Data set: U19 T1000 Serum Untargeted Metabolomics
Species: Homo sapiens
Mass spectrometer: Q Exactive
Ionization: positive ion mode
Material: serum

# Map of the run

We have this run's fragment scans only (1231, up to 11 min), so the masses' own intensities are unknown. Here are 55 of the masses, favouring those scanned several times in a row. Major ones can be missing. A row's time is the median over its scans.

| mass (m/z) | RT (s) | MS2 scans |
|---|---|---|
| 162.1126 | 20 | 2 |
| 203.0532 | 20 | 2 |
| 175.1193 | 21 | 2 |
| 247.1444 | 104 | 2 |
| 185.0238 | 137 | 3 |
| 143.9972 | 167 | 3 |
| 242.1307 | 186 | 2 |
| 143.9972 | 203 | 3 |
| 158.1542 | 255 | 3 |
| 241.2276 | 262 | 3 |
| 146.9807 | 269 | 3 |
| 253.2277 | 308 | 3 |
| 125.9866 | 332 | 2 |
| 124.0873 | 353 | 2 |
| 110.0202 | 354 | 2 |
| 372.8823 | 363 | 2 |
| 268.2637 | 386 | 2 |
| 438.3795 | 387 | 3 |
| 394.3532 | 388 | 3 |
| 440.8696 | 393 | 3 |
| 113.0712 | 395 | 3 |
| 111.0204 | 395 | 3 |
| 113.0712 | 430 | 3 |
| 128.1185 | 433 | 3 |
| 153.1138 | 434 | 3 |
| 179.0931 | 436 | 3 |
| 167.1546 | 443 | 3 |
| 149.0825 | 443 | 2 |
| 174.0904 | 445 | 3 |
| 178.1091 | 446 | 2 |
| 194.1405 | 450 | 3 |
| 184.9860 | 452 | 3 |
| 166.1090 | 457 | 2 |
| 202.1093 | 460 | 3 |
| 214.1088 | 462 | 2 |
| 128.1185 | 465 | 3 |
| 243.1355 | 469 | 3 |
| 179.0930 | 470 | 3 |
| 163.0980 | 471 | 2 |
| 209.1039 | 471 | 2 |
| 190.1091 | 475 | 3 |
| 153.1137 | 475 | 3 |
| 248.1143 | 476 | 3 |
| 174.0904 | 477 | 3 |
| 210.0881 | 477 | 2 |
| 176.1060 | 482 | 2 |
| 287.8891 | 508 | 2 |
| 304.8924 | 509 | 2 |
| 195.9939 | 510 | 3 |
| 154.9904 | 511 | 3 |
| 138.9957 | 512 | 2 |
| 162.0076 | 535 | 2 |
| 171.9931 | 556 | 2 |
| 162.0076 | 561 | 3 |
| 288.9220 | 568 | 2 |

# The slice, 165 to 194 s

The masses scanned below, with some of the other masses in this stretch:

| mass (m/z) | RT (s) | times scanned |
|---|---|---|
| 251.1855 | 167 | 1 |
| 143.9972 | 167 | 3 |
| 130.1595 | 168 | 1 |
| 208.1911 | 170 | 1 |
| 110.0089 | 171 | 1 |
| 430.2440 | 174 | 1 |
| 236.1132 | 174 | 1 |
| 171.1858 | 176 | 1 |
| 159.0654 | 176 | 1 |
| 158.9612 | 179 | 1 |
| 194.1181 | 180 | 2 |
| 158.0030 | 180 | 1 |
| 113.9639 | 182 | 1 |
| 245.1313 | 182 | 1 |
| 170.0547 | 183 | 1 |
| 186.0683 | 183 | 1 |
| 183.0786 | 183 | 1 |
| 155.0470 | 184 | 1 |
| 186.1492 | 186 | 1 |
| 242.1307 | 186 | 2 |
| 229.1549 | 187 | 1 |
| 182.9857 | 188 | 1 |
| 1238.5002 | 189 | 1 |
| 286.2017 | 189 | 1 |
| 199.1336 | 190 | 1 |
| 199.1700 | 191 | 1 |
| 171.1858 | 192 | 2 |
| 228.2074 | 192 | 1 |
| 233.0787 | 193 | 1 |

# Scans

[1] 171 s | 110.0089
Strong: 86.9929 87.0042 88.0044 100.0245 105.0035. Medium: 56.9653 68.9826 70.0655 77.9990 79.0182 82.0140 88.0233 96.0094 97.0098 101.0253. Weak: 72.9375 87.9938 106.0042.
Probably not a sample metabolite as such: magnesium adduct ion, MgC3H4NO2+.

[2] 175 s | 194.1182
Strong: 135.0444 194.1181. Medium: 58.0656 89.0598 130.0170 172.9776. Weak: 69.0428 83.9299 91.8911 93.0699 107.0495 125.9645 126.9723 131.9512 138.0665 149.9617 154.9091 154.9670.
Ion formula probably C11H16NO2+.
Assigned peaks: 58.0656 C3H8N+ (loss of C8H8O2); 107.0495 C7H7O+ (loss of C4H9NO); 135.0444 C8H7O2+ (loss of C3H9N); 194.1181 C11H16NO2+ (precursor)
Possible structures (probability): 34% (3-carboxyphenyl)methyl-trimethylazanium, C[N+](C)(C)Cc1cccc(C(=O)O)c1 as [M]+; 12% (4-carboxyphenyl)methyl-trimethylazanium, C[N+](C)(C)Cc1ccc(C(=O)O)cc1 as [M]+; 5% 1,3-Benzodioxolylbutanamine, CCC(N)Cc1ccc2c(c1)OCO2 as [M+H]+; 49% none of these

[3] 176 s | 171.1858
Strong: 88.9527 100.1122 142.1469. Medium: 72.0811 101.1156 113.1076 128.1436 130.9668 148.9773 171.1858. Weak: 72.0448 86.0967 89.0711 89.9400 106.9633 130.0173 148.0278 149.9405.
C10H23N2+; most likely C10H22N2 as [M+H]+. No structure assigned.
Assigned peaks: 72.0811 C4H10N+ (loss of C6H13N); 86.0967 C5H12N+ (loss of C5H11N); 100.1122 C6H14N+ (loss of C4H9N); 113.1076 C6H13N2+ (loss of C4H10); 128.1436 C8H18N+ (loss of C2H5N); 171.1858 C10H23N2+ (precursor)
Possible structures for C10H22N2 [M+H]+ (probability): 17% N,N,N',N'-tetraethylethene-1,2-diamine, CCN(C=CN(CC)CC)CC; 83% none of these

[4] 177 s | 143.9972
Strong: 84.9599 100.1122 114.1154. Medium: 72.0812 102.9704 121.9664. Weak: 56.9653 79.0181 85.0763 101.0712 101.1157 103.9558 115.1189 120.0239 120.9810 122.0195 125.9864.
No annotation.

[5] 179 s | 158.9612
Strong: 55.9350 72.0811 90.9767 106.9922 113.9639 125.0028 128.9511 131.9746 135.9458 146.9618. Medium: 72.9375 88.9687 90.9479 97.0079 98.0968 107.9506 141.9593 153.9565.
Likely inorganic or metal-containing ion.

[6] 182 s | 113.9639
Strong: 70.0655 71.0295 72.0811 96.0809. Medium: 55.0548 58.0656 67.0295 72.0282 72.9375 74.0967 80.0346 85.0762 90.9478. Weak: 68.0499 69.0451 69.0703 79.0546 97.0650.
No annotation.

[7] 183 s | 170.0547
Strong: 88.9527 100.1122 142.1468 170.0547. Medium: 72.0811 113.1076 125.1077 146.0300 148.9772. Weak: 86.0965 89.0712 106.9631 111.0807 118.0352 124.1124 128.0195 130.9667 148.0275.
No confident match or formula.

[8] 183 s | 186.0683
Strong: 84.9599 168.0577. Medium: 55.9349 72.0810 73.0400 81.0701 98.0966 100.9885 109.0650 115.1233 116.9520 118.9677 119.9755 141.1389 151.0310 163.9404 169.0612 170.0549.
Ion formula C9H13ClNO+; adduct and structure open. May be an in-source fragment. Much of the strong signal is not assigned to this ion.

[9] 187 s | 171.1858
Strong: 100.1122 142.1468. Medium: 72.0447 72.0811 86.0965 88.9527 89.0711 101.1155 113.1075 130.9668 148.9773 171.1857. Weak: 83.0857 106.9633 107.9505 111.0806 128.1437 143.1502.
C10H23N2+; most likely C10H22N2 as [M+H]+. No structure assigned.
Assigned peaks: 72.0811 C4H10N+ (loss of C6H13N); 86.0965 C5H12N+ (loss of C5H11N); 100.1122 C6H14N+ (loss of C4H9N); 113.1075 C6H13N2+ (loss of C4H10); 128.1437 C8H18N+ (loss of C2H5N); 171.1857 C10H23N2+ (precursor)
Possible structures for C10H22N2 [M+H]+ (probability): 17% N,N,N',N'-tetraethylethene-1,2-diamine, CCN(C=CN(CC)CC)CC; 83% none of these

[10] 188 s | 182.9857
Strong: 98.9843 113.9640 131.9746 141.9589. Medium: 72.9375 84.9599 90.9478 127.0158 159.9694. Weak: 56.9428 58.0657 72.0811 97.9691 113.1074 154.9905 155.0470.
Likely inorganic or metal-containing ion.

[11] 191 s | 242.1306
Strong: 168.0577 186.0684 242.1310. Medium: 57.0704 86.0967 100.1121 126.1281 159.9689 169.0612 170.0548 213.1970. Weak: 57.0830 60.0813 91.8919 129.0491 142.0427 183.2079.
Likely threo-Dihydrobupropion, CC(NC(C)(C)C)C(O)c1cccc(Cl)c1 (C13H20ClNO, [M+H]+).
Assigned peaks: 57.0704 C4H9+ (piece *C(C)(C)C); 60.0813 C3H10N+ (loss of C10H11ClO); 86.0967 C5H12N+ (loss of C8H9ClO); 100.1121 C6H14N+ (piece *C(C)NC(C)(C)C); 126.1281 C8H16N+ (loss of C5H5ClO); 142.0427 C7H9ClN+ (loss of C6H12O); 168.0577 C9H11ClN+ (loss of C4H10O); 186.0684 C9H13ClNO+ (piece *NC(C)C(O)c1cccc(Cl)c1); 242.1310 C13H21ClNO+ (precursor)
Possible structures for C13H20ClNO [M+H]+ (probability): 71% threo-Dihydrobupropion, CC(NC(C)(C)C)C(O)c1cccc(Cl)c1; 29% none of these

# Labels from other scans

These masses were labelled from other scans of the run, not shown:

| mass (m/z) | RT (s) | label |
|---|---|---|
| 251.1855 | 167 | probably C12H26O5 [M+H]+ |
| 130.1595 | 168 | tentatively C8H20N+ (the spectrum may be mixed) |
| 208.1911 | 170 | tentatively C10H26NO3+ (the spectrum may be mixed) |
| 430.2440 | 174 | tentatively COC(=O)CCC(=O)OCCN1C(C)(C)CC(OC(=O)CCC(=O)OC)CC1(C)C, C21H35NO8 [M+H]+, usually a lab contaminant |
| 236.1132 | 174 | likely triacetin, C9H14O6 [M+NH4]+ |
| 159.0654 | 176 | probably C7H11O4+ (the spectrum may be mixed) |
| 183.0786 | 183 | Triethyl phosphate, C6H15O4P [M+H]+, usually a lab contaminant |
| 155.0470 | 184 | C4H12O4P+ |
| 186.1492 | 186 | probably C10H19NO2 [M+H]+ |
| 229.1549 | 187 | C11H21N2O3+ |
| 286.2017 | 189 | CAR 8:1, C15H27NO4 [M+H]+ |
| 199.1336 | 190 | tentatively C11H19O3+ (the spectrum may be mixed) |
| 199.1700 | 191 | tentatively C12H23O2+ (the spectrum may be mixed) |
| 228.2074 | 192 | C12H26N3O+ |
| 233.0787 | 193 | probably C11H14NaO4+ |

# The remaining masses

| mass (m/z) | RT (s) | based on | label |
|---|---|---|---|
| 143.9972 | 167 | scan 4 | unlabelled |
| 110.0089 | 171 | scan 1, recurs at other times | probably a magnesium adduct ion (perhaps background, or a peak's tail) |
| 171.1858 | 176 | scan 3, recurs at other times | probably C10H22N2 [M+H]+ (perhaps background, or a peak's tail) |
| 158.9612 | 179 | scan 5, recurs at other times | probably an inorganic or metal-containing ion (perhaps background, or a peak's tail) |
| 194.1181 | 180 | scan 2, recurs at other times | tentatively C11H16NO2+ (perhaps background, or a peak's tail) |
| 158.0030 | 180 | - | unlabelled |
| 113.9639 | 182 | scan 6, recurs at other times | unlabelled (perhaps background, or a peak's tail) |
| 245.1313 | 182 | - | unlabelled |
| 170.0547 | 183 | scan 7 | unlabelled |
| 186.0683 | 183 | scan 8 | probably C9H13ClNO+ (the spectrum may be mixed) |
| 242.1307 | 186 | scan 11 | likely threo-Dihydrobupropion, C13H20ClNO [M+H]+ |
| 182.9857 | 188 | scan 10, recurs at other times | probably an inorganic or metal-containing ion (perhaps background, or a peak's tail) |
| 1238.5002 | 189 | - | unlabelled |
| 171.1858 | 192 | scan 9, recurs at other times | probably C10H22N2 [M+H]+ (perhaps background, or a peak's tail) |